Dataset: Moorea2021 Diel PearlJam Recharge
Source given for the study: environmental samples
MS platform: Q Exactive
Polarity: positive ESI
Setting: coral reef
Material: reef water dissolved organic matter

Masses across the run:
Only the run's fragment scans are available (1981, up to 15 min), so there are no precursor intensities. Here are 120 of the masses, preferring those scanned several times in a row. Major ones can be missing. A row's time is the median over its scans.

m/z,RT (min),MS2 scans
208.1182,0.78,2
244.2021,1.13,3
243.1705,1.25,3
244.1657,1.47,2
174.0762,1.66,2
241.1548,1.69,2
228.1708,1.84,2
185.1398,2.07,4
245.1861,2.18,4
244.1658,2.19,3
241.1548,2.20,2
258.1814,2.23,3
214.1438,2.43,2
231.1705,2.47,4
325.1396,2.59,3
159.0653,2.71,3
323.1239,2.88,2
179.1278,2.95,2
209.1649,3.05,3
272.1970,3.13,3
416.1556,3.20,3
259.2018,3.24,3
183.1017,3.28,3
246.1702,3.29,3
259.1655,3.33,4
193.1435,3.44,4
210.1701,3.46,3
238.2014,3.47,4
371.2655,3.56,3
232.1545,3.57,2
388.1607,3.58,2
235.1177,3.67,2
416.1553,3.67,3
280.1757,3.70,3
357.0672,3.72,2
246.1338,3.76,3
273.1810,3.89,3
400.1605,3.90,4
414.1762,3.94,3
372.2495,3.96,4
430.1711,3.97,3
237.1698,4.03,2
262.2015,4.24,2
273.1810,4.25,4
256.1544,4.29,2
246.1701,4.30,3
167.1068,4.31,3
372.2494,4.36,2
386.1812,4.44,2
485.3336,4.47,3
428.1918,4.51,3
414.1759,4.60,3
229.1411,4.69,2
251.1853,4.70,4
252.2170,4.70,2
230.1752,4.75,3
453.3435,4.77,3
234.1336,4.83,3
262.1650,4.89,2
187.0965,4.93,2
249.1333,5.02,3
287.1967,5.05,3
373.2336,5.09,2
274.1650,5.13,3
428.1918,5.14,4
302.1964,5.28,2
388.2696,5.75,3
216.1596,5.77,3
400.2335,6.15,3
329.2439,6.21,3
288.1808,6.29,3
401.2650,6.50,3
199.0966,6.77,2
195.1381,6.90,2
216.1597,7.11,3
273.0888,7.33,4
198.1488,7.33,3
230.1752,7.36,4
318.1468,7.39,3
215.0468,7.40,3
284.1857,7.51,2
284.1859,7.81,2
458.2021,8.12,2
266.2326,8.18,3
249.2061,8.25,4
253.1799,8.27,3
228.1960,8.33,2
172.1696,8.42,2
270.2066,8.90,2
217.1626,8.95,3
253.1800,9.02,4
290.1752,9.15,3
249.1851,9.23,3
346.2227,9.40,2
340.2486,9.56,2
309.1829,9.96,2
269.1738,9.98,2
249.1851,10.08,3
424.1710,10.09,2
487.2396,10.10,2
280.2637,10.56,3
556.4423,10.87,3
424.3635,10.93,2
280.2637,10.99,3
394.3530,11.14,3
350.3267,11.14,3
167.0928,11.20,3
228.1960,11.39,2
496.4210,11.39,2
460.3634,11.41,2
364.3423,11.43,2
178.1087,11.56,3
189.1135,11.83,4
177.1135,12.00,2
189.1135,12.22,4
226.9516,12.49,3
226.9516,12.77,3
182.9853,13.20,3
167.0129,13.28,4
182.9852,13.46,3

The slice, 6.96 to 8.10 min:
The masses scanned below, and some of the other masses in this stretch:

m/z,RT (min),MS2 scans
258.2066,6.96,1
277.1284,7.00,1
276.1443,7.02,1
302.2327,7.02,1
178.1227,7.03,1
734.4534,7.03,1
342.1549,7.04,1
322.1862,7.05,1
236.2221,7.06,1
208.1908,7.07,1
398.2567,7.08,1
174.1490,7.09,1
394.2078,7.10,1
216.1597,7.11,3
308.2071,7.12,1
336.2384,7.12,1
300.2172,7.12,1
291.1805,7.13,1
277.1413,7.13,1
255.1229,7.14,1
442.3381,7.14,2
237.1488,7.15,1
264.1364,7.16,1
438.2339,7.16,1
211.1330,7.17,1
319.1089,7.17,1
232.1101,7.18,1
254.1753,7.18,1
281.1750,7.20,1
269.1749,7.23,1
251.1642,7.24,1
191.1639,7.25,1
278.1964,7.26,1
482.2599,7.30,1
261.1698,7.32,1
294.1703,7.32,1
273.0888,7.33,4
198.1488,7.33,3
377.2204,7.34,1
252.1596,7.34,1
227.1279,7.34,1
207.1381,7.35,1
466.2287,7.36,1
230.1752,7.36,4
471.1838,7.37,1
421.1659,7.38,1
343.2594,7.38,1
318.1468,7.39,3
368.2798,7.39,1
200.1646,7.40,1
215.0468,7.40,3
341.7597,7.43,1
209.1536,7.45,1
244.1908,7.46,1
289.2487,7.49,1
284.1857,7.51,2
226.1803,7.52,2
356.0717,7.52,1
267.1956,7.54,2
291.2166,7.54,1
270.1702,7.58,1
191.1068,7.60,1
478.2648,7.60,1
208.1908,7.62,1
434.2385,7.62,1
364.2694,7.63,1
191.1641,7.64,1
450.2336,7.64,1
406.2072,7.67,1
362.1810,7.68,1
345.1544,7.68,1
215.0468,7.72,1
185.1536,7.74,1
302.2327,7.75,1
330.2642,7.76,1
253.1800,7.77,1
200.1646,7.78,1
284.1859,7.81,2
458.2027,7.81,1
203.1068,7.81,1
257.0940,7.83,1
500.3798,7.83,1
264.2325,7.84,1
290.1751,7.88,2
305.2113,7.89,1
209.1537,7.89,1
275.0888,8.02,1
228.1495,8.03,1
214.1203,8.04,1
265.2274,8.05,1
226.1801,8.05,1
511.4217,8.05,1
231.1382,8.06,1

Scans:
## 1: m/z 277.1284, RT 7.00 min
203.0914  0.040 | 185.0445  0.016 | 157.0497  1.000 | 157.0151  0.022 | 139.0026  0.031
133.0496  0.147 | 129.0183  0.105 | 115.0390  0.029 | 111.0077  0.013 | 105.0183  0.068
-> [M+H]+, C12H20O7, CCOC(=O)CC(O)(CC(=O)OCC)C(=O)OCC, Triethyl citrate [level 2]. (Organic acids and derivatives / Carboxylic acids and derivatives).
Fragment ions: 203.0914: C9H15O5+ (C3H6O2 lost) | 157.0497: C7H9O4+ | 133.0496: C5H9O4+ | 129.0183: C5H5O4+ | 115.0390: C5H7O3+ | 111.0077: C5H3O3+ | 105.0183: C3H5O4+

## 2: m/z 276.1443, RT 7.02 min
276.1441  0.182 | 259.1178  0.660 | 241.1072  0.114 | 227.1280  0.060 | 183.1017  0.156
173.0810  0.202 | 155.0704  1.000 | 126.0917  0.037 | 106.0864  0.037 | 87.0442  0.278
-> Ion formula C12H22NO6+; adduct and structure open. Estimated probability 1.00.
Fragment ions: 276.1441: C12H22NO6+ (precursor) | 259.1178: C12H19O6+ (NH3 lost) | 241.1072: C12H17O5+ (H2O + NH3 lost) | 183.1017: C10H15O3+ (C2H7NO3 lost) | 173.0810: C8H13O4+ | 155.0704: C8H11O3+ | 87.0442: C4H7O2+

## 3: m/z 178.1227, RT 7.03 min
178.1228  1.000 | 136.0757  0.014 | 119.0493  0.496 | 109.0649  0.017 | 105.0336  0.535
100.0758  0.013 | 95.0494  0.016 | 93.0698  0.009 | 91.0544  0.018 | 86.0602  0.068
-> Likely formula C11H15NO ([M+H]+, ion C11H16NO+). Estimated probability 1.00. Class: Benzene and substituted derivatives.
Fragment ions: 178.1228: C11H16NO+ (precursor) | 119.0493: C8H7O+ (C3H9N lost) | 105.0336: C7H5O+ (C4H11N lost) | 86.0602: C4H8NO+ (C7H8 lost)

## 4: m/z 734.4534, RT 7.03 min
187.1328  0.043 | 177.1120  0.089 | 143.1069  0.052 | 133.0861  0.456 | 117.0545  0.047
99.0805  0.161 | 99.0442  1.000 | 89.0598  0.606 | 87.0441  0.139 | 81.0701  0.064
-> Likely formula C33H64O16 ([M+NH4]+, ion C33H68NO16+). Estimated probability 0.97.
Fragment ions: 187.1328: C10H19O3+ | 177.1120: C8H17O4+ | 143.1069: C8H15O2+ | 133.0861: C6H13O3+ | 117.0545: C5H9O3+ | 99.0805: C6H11O+ | 99.0442: C5H7O2+ | 89.0598: C4H9O2+ | 87.0441: C4H7O2+ | 81.0701: C6H9+

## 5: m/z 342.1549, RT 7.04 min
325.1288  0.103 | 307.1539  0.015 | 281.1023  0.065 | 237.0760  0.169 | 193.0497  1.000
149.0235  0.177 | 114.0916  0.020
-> Likely formula C16H20O7 ([M+NH4]+, ion C16H24NO7+). Estimated probability 0.99.
Chance of each structure for C16H20O7 [M+NH4]+: 27% O=C1OCCOCCOCCOCCOC(=O)c2cccc1c2 | 8% O=C1OCCOCCOCCOCCOC(=O)c2ccccc21 | 4% O=C1OCCOCCOCCOCCOC(=O)c2ccc1cc2 | 61% none of these
Fragment ions: 325.1288: C16H21O7+ (NH3 lost) | 281.1023: C14H17O6+ (C2H7NO lost) | 237.0760: C12H13O5+ | 193.0497: C10H9O4+ | 149.0235: C8H5O3+

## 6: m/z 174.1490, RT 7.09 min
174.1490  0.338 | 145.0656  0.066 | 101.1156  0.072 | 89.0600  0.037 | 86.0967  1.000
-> Ion formula C9H20NO2+; adduct and structure open. Possibly formed in the source. Estimated probability 0.99.
Fragment ions: 174.1490: C9H20NO2+ (precursor) | 86.0967: C5H12N+ (C4H8O2 lost)

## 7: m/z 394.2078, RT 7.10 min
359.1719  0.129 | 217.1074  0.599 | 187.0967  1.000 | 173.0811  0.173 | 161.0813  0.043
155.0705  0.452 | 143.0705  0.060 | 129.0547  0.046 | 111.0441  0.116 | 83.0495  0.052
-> Likely formula C17H28O9 ([M+NH4]+, ion C17H32NO9+). Estimated probability 1.00. Class: Carboxylic acids and derivatives.
Chance of each structure for C17H28O9 [M+NH4]+: 14% COC(=O)CCCCC(=O)OCCOCCOC(=O)CCCCC(=O)O (in silico) | 86% none of these
Fragment ions: 217.1074: C10H17O5+ | 187.0967: C9H15O4+ | 173.0811: C8H13O4+ | 161.0813: C7H13O4+ | 155.0705: C8H11O3+ | 143.0705: C7H11O3+ | 129.0547: C6H9O3+ | 111.0441: C6H7O2+ | 83.0495: C5H7O+

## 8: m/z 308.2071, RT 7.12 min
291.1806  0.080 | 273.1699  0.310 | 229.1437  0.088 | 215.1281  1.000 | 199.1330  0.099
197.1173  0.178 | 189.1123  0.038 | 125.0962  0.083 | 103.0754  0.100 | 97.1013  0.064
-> Likely formula C14H26O6 ([M+NH4]+, ion C14H30NO6+). Estimated probability 1.00. Class: Hydroxy acids and derivatives.
Chance of each structure for C14H26O6 [M+NH4]+: 13% COCCOCCOC(=O)CCCCCCCC(=O)O (in silico) | 87% none of these
Fragment ions: 291.1806: C14H27O6+ (NH3 lost) | 273.1699: C14H25O5+ (H2O + NH3 lost) | 229.1437: C12H21O4+ | 215.1281: C11H19O4+ | 199.1330: C11H19O3+ | 197.1173: C11H17O3+ | 125.0962: C8H13O+ | 103.0754: C5H11O2+ | 97.1013: C7H13+

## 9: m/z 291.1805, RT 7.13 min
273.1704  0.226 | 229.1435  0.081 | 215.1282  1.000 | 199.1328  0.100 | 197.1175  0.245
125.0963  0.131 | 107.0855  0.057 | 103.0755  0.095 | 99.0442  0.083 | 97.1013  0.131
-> Appears at about the same time as scan 8, and the two masses fit one molecule, C14H26O6, as [M+NH4]+ there and [M+H]+ here. That would make the ion C14H27O6+.
Chance of each structure for C14H26O6 [M+H]+: 10% O=C(CCCCCCCC(=O)OCCCO)OCCO (in silico) | 5% COCCOCCOC(=O)CCCCCCCC(=O)O (in silico) | 85% none of these
Fragment ions: 273.1704: C14H25O5+ (H2O lost) | 229.1435: C12H21O4+ (C2H6O2 lost) | 215.1282: C11H19O4+ (C3H8O2 lost) | 199.1328: C11H19O3+ (C3H8O3 lost) | 197.1175: C11H17O3+ | 125.0963: C8H13O+ | 107.0855: C8H11+ | 103.0755: C5H11O2+ | 99.0442: C5H7O2+ | 97.1013: C7H13+

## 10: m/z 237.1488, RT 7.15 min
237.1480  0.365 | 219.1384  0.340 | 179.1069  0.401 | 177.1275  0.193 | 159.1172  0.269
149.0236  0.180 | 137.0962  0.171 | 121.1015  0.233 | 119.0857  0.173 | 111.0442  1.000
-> Ion formula C14H21O3+; adduct and structure open. Estimated probability 1.00.
Fragment ions: 237.1480: C14H21O3+ (precursor) | 219.1384: C14H19O2+ (H2O lost) | 179.1069: C11H15O2+ (C3H6O lost) | 177.1275: C12H17O+ (C2H4O2 lost) | 159.1172: C12H15+ (C2H6O3 lost) | 137.0962: C9H13O+ | 121.1015: C9H13+ | 119.0857: C9H11+ | 111.0442: C6H7O2+

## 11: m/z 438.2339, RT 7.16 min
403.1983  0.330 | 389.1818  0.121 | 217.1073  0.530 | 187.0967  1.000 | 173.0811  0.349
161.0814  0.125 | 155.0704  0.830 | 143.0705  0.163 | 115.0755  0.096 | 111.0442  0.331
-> Likely formula C19H32O10 ([M+NH4]+, ion C19H36NO10+). Estimated probability 0.97. Class: Carboxylic acids and derivatives.
Fragment ions: 389.1818: C18H29O9+ | 217.1073: C10H17O5+ | 187.0967: C9H15O4+ | 173.0811: C8H13O4+ | 161.0814: C7H13O4+ | 155.0704: C8H11O3+ | 143.0705: C7H11O3+ | 115.0755: C6H11O2+ | 111.0442: C6H7O2+

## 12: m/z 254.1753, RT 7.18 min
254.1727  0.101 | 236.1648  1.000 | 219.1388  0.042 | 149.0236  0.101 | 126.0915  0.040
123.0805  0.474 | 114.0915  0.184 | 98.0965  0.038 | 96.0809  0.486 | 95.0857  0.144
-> Ion formula C14H24NO3+; adduct and structure open. Estimated probability 1.00.
Fragment ions: 254.1727: C14H24NO3+ (precursor) | 236.1648: C14H22NO2+ (H2O lost) | 219.1388: C14H19O2+ (H2O + NH3 lost) | 126.0915: C7H12NO+ | 123.0805: C8H11O+ | 114.0915: C6H12NO+ | 96.0809: C6H10N+ | 95.0857: C7H11+

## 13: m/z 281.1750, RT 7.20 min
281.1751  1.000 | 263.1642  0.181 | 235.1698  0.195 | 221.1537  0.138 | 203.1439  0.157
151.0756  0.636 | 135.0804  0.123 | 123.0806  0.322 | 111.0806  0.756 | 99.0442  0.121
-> Ion formula C16H25O4+; adduct and structure open. Estimated probability 1.00.
Fragment ions: 281.1751: C16H25O4+ (precursor) | 263.1642: C16H23O3+ (H2O lost) | 235.1698: C15H23O2+ (CH2O2 lost) | 221.1537: C14H21O2+ (C2H4O2 lost) | 203.1439: C14H19O+ (C2H6O3 lost) | 151.0756: C9H11O2+ | 135.0804: C9H11O+ | 123.0806: C8H11O+ | 111.0806: C7H11O+ | 99.0442: C5H7O2+

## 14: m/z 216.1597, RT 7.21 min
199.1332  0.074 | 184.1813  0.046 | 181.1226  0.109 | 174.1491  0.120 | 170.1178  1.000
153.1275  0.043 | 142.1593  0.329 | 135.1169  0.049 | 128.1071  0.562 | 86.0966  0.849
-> Best structure, with high confidence: Ethyl 3-(N-butylacetamido)propionate, CCCCN(CCC(=O)OCC)C(C)=O (C11H21NO3, [M+H]+). Estimated probability 0.93. Class: Carboxylic acids and derivatives.
Chance of each structure for C11H21NO3 [M+H]+: 93% Ethyl 3-(N-butylacetamido)propionate, CCCCN(CCC(=O)OCC)C(C)=O | 7% none of these
Fragment ions: 199.1332: C11H19O3+ (NH3 lost) | 181.1226: C11H17O2+ (H2O + NH3 lost) | 174.1491: C9H20NO2+ (C2H2O lost) | 170.1178: C9H16NO2+ (C2H6O lost) | 153.1275: C10H17O+ (CH5NO2 lost) | 142.1593: C9H20N+ (C2H2O3 lost) | 135.1169: C10H15+ | 128.1071: C7H14NO+ (*CN(CCCC)C(C)=O) | 86.0966: C5H12N+

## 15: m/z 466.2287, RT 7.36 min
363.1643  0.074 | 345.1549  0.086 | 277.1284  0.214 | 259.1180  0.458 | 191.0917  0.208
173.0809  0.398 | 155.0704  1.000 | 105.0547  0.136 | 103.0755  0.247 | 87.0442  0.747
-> [M+NH4]+ of C20H32O11, probably CC(O)CC(=O)OC(C)CC(=O)OC(C)CC(=O)OC(C)CC(=O)OC(C)CC(=O)O. Estimated probability 0.72. Class: Carboxylic acids and derivatives.
Chance of each structure for C20H32O11 [M+NH4]+: 72% CC(O)CC(=O)OC(C)CC(=O)OC(C)CC(=O)OC(C)CC(=O)OC(C)CC(=O)O | 28% none of these
Fragment ions: 363.1643: C16H27O9+ | 345.1549: C16H25O8+ | 277.1284: C12H21O7+ | 259.1180: C12H19O6+ | 191.0917: C8H15O5+ | 173.0809: C8H13O4+ | 155.0704: C8H11O3+ | 105.0547: C4H9O3+ | 103.0755: C5H11O2+ | 87.0442: C4H7O2+

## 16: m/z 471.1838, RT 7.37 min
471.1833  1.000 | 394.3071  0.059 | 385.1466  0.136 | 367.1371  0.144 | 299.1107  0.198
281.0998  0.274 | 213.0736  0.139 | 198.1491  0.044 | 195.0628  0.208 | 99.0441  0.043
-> Appears at about the same time as scan 15, and the two masses fit one molecule, C20H32O11, as [M+NH4]+ there and [M+Na]+ here. [M+Na]+ of C20H32O11, probably CC(O)CC(=O)OC(C)CC(=O)OC(C)CC(=O)OC(C)CC(=O)OC(C)CC(=O)O. Estimated probability 0.77. Class: Carboxylic acids and derivatives.
Chance of each structure for C20H32O11 [M+Na]+: 77% CC(O)CC(=O)OC(C)CC(=O)OC(C)CC(=O)OC(C)CC(=O)OC(C)CC(=O)O | 23% none of these
Fragment ions: 471.1833: C20H32NaO11+ (precursor) | 385.1466: C16H26NaO9+ (C4H6O2 lost) | 367.1371: C16H24NaO8+ | 299.1107: C12H20NaO7+ | 281.0998: C12H18NaO6+ | 213.0736: C8H14NaO5+ | 195.0628: C8H12NaO4+ | 99.0441: C5H7O2+

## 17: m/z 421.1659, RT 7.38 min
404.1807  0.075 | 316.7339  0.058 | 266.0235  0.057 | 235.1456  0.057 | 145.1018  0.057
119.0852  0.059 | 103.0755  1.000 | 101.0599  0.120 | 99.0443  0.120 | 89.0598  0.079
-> Fragments with one fitting formula: 103.0755 C5H11O2+, 101.0599 C5H9O2+, 99.0443 C5H7O2+, 89.0598 C4H9O2+.

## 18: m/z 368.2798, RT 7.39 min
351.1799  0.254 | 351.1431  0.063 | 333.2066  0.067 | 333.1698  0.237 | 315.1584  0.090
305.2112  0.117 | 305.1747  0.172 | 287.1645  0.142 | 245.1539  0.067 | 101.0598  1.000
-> Likely formula C21H34O4 ([M+NH4]+, ion C21H38NO4+). Estimated probability 0.77.
Fragment ions: 305.2112: C19H29O3+ | 101.0598: C5H9O2+

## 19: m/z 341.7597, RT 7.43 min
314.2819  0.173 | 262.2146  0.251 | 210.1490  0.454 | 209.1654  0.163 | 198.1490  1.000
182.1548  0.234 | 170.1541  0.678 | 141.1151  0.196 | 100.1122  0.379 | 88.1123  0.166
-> Fragments with one fitting formula: 100.1122 C6H14N+, 88.1123 C5H14N+.

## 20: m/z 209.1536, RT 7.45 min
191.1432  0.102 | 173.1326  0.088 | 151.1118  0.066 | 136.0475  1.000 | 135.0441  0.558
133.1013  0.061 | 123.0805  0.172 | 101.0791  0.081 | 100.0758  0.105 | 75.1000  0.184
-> Likely formula C13H20O2 ([M+H]+, ion C13H21O2+).

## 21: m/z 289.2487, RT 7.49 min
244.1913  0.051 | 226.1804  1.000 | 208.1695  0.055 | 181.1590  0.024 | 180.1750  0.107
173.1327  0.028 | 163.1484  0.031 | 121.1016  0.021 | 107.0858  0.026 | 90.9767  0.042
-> Ion formula probably C15H33N2O3+. Estimated probability 0.61.
Fragment ions: 244.1913: C13H26NO3+ (C2H7N lost) | 226.1804: C13H24NO2+ | 208.1695: C13H22NO+ | 180.1750: C12H22N+

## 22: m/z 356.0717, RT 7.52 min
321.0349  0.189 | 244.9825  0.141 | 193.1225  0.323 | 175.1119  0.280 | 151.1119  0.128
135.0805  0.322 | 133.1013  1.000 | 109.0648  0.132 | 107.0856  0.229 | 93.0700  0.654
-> Formula candidates: C16H19ClNO4S+ 0.44. Losses from the precursor: H2O + NH3 to 321.0349. Fragments with one fitting formula: 151.1119 C10H15O+, 135.0805 C9H11O+, 133.1013 C10H13+, 109.0648 C7H9O+, 107.0856 C8H11+, 93.0700 C7H9+.

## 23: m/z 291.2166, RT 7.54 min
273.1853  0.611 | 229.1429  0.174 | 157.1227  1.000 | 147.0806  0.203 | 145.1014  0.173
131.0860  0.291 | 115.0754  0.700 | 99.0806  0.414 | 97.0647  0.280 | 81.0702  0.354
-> Likely formula C15H30O5 ([M+H]+, ion C15H31O5+). Estimated probability 0.81.
Fragment ions: 229.1429: C12H21O4+ | 157.1227: C9H17O2+ | 147.0806: C10H11O+ | 145.1014: C11H13+ | 131.0860: C10H11+ | 115.0754: C6H11O2+ | 99.0806: C6H11O+ | 97.0647: C6H9O+ | 81.0702: C6H9+

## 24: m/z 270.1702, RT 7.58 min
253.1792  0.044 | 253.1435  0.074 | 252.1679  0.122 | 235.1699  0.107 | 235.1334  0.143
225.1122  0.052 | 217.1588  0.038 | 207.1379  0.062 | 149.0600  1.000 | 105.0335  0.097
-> Ion formula C14H24NO4+; adduct and structure open. Much of the strong signal is not assigned to this ion.

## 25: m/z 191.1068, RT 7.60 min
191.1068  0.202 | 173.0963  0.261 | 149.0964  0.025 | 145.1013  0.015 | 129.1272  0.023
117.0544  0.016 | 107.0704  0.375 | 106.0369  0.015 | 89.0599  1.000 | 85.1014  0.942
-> Likely formula C12H14O2 ([M+H]+, ion C12H15O2+).

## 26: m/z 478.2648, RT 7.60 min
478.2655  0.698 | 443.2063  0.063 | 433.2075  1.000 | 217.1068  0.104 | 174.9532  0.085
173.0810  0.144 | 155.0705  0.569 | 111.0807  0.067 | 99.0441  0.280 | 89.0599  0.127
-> Losses from the precursor: C2H7N to 433.2075. Fragments with one fitting formula: 173.0810 C8H13O4+, 155.0705 C8H11O3+, 111.0807 C7H11O+, 99.0441 C5H7O2+, 89.0599 C4H9O2+.

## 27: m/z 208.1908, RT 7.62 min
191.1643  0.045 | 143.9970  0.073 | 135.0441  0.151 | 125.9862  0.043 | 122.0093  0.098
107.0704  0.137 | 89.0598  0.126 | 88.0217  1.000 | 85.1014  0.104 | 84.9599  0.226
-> Ion formula C10H26NO3+; adduct and structure open. A better scan would help confirm this. Much of the strong signal is not assigned to this ion.

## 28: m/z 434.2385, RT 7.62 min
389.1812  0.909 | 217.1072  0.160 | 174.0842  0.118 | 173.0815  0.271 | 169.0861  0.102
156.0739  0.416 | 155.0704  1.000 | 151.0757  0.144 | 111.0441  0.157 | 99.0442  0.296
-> Losses from the precursor: C2H7N to 389.1812. Fragments with one fitting formula: 173.0815 C8H13O4+, 169.0861 C9H13O3+, 155.0704 C8H11O3+, 151.0757 C9H11O2+, 111.0441 C6H7O2+, 99.0442 C5H7O2+.

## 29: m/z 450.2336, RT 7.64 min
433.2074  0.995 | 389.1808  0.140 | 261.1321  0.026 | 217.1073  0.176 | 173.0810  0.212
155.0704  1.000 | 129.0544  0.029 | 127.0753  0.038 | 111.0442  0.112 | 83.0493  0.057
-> [M+NH4]+ of C20H32O10, probably 1,4,7,14,17,20-hexaoxacyclohexacosane-8,13,21,26-tetrone, O=C1CCCCC(=O)OCCOCCOC(=O)CCCCC(=O)OCCOCCO1. Estimated probability 0.73. Class: Carboxylic acids and derivatives.
Chance of each structure for C20H32O10 [M+NH4]+: 73% 1,4,7,14,17,20-hexaoxacyclohexacosane-8,13,21,26-tetrone, O=C1CCCCC(=O)OCCOCCOC(=O)CCCCC(=O)OCCOCCO1 | 27% none of these
Fragment ions: 433.2074: C20H33O10+ (NH3 lost) | 389.1808: C18H29O9+ (C2H7NO lost) | 217.1073: C10H17O5+ | 173.0810: C8H13O4+ | 155.0704: C8H11O3+ | 111.0442: C6H7O2+ | 83.0493: C5H7O+

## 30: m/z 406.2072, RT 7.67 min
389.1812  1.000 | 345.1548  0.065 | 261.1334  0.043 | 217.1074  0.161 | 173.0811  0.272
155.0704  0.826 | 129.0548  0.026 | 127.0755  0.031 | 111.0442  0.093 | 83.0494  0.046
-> Tentatively 1,4,7,14,17-pentaoxacyclotricosane-8,13,18,23-tetrone, O=C1CCCCC(=O)OCCOC(=O)CCCCC(=O)OCCOCCO1 (C18H28O9, [M+NH4]+). Estimated probability 0.64. Class: Carboxylic acids and derivatives.
Chance of each structure for C18H28O9 [M+NH4]+: 64% 1,4,7,14,17-pentaoxacyclotricosane-8,13,18,23-tetrone, O=C1CCCCC(=O)OCCOC(=O)CCCCC(=O)OCCOCCO1 | 36% none of these
Fragment ions: 389.1812: C18H29O9+ (NH3 lost) | 345.1548: C16H25O8+ (C2H7NO lost) | 261.1334: C12H21O6+ | 217.1074: C10H17O5+ | 173.0811: C8H13O4+ | 155.0704: C8H11O3+ | 111.0442: C6H7O2+ | 83.0494: C5H7O+

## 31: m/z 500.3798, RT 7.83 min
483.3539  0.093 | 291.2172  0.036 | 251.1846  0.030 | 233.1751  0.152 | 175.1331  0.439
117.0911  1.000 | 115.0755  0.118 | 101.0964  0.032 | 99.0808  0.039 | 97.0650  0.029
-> [M+NH4]+ of C24H50O9, probably PPG (8), CC(O)COC(C)COC(C)COC(C)COC(C)COC(C)COC(C)COC(C)CO. Estimated probability 0.77. Class: Organooxygen compounds.
Chance of each structure for C24H50O9 [M+NH4]+: 77% PPG (8), CC(O)COC(C)COC(C)COC(C)COC(C)COC(C)COC(C)COC(C)CO | 5% OCCCOCCCOCCCOCCCOCCCOCCCOCCCOCCCO | 4% CC(O)COC(C)COC(C)COC(C)COCC(C)OCC(C)OCC(C)OCC(C)O | 14% none of these
Fragment ions: 483.3539: C24H51O9+ (NH3 lost) | 233.1751: C12H25O4+ | 175.1331: C9H19O3+ | 117.0911: C6H13O2+ | 115.0755: C6H11O2+

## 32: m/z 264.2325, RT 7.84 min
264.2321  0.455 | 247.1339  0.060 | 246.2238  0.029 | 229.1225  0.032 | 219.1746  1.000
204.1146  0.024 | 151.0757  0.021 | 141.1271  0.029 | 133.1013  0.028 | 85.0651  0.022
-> Ion formula C17H30NO+; adduct and structure open. A better scan would help confirm this. Estimated probability 0.96.
Fragment ions: 264.2321: C17H30NO+ (precursor) | 219.1746: C15H23O+ (C2H7N lost)

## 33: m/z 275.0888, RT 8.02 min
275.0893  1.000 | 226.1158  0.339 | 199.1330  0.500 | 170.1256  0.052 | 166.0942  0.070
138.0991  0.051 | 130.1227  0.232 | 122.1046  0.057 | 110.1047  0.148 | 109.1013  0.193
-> Ion formula C13H16NaO5+; adduct and structure open. This ion alone may not settle the call.

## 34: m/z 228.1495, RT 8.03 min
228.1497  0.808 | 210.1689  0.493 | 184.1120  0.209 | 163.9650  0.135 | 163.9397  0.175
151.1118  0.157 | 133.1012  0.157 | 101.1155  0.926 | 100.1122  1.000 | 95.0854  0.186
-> Ion formula probably C14H18N3+. A better scan would help confirm this.

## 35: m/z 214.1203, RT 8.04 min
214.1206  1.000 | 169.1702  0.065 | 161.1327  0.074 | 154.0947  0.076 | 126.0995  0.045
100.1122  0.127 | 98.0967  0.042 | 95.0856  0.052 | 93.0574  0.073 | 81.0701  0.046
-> Ion formula probably C12H17NNaO+. A better scan would help confirm this. Estimated probability 0.79.
Fragment ions: 214.1206: C12H17NNaO+ (precursor) | 161.1327: C12H17+ (NNaO lost) | 100.1122: C6H14N+ | 98.0967: C6H12N+ | 95.0856: C7H11+ | 93.0574: C6H7N+• | 81.0701: C6H9+

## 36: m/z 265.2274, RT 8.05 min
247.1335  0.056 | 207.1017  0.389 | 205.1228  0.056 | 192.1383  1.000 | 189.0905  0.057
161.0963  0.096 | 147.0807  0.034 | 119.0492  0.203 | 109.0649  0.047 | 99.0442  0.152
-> Ion formula probably C16H29N2O+. The call may need more than this one scan. Estimated probability 0.68.
Fragment ions: 192.1383: C12H18NO+ (C4H11N lost) | 119.0492: C8H7O+ | 109.0649: C7H9O+

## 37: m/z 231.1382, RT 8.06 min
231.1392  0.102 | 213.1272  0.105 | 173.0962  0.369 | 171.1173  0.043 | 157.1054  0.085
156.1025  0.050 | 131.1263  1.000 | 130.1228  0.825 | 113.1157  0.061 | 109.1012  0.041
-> Ion formula C15H19O2+; adduct and structure open. Much of the strong signal is not assigned to this ion.

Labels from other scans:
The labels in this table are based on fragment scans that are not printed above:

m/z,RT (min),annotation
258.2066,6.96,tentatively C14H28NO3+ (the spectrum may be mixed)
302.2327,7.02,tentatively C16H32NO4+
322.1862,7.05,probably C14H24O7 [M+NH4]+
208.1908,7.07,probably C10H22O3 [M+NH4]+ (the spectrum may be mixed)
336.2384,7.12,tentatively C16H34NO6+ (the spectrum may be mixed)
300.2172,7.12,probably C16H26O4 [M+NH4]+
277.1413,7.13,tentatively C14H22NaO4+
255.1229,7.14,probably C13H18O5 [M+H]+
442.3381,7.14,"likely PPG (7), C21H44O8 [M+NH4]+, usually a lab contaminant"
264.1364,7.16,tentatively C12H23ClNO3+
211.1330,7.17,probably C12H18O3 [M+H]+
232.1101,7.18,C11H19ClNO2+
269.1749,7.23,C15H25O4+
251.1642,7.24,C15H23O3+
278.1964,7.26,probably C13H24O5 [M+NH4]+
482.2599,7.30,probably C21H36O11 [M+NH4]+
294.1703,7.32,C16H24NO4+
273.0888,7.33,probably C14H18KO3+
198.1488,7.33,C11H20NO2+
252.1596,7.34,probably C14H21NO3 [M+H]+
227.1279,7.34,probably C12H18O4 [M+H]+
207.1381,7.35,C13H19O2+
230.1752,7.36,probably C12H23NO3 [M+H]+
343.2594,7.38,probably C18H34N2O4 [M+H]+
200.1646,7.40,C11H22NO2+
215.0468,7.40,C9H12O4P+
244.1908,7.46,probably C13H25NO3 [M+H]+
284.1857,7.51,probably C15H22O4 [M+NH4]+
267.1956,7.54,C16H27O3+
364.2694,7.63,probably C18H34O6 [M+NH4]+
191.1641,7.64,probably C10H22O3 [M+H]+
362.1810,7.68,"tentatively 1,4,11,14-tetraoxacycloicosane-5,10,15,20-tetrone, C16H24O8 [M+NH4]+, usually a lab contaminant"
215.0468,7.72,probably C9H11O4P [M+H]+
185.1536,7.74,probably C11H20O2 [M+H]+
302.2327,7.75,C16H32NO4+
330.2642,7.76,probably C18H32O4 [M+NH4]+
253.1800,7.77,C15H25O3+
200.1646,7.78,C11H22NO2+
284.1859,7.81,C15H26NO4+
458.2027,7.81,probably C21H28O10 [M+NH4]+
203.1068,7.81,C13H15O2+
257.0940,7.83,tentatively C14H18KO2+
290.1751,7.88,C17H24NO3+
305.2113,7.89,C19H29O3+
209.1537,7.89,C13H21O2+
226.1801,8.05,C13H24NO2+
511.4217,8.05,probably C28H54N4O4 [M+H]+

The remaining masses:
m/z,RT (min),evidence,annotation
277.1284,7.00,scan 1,"putatively Triethyl citrate, C12H20O7 [M+H]+, usually a lab contaminant"
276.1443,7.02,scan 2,C12H22NO6+
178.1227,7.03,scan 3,probably C11H15NO [M+H]+
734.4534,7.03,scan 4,"probably C33H64O16 [M+NH4]+, in a PEG-type series, so probably a contaminant"
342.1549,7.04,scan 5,probably C16H20O7 [M+NH4]+
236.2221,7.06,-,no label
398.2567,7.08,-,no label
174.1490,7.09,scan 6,C9H20NO2+
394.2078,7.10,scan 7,probably C17H28O9 [M+NH4]+
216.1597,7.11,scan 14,"Ethyl 3-(N-butylacetamido)propionate, C11H21NO3 [M+H]+"
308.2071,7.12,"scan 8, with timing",probably [M+NH4]+ of the molecule that gives 291.1805 (C14H26O6)
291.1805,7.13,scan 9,probably C14H26O6 [M+H]+
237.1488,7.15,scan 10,C14H21O3+
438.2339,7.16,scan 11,probably C19H32O10 [M+NH4]+
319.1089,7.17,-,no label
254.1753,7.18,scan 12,C14H24NO3+
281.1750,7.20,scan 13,C16H25O4+
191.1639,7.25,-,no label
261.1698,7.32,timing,probably [M+H]+ of the molecule that gives 278.1964 (C13H24O5)
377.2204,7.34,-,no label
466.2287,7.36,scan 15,"likely CC(O)CC(=O)OC(C)CC(=O)OC(C)CC(=O)OC(C)CC(=O)OC(C)CC(=O)O, C20H32O11 [M+NH4]+"
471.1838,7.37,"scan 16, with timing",probably [M+Na]+ of the molecule that gives 466.2287 (C20H32O11)
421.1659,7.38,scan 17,no label
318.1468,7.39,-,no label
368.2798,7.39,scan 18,probably C21H34O4 [M+NH4]+
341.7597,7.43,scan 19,no label
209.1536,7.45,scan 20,probably C13H20O2 [M+H]+
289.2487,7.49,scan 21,tentatively C15H33N2O3+
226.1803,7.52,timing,probably [M+NH4]+ of the molecule that gives 209.1536 (C13H20O2)
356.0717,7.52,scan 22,no label
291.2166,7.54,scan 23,probably C15H30O5 [M+H]+
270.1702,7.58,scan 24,probably C14H24NO4+ (the spectrum may be mixed)
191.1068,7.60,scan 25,probably C12H14O2 [M+H]+
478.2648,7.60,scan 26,no label
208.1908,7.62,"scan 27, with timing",probably [M+NH4]+ of the molecule that gives 191.1641 (C10H22O3)
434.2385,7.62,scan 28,no label
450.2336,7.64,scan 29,"likely 1,4,7,14,17,20-hexaoxacyclohexacosane-8,13,21,26-tetrone, C20H32O10 [M+NH4]+, usually a lab contaminant"
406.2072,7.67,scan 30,"tentatively 1,4,7,14,17-pentaoxacyclotricosane-8,13,18,23-tetrone, C18H28O9 [M+NH4]+, usually a lab contaminant"
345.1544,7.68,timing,"probably [M+H]+ of the molecule that gives 362.1810 (C16H24O8), usually a lab contaminant"
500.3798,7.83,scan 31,"likely PPG (8), C24H50O9 [M+NH4]+, usually a lab contaminant"
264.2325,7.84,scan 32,probably C17H30NO+
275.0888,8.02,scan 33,probably C13H16NaO5+
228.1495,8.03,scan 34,tentatively C14H18N3+
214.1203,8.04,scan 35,tentatively C12H17NNaO+
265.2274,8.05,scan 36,tentatively C16H29N2O+
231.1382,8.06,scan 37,probably C15H19O2+ (the spectrum may be mixed)

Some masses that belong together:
- At 7.13 min, 2 masses probably come from one molecule, C14H26O6: 291.1805 [M+H]+ and 308.2071 [M+NH4]+.
- At 7.26 min, 2 masses probably come from one molecule, C13H24O5: 278.1964 [M+NH4]+ and 261.1698 [M+H]+.
- At 7.36 min, 2 masses probably come from one molecule, likely CC(O)CC(=O)OC(C)CC(=O)OC(C)CC(=O)OC(C)CC(=O)OC(C)CC(=O)O (C20H32O11): 466.2287 [M+NH4]+ and 471.1838 [M+Na]+.
- At 7.45 min, 2 masses probably come from one molecule, C13H20O2: 209.1536 [M+H]+ and 226.1803 [M+NH4]+.
- At 7.64 min, 2 masses probably come from one molecule, C10H22O3: 191.1641 [M+H]+ and 208.1908 [M+NH4]+.
- At 7.68 min, 2 masses probably come from one molecule, tentatively 1,4,11,14-tetraoxacycloicosane-5,10,15,20-tetrone (C16H24O8), usually a lab contaminant: 362.1810 [M+NH4]+ and 345.1544 [M+H]+.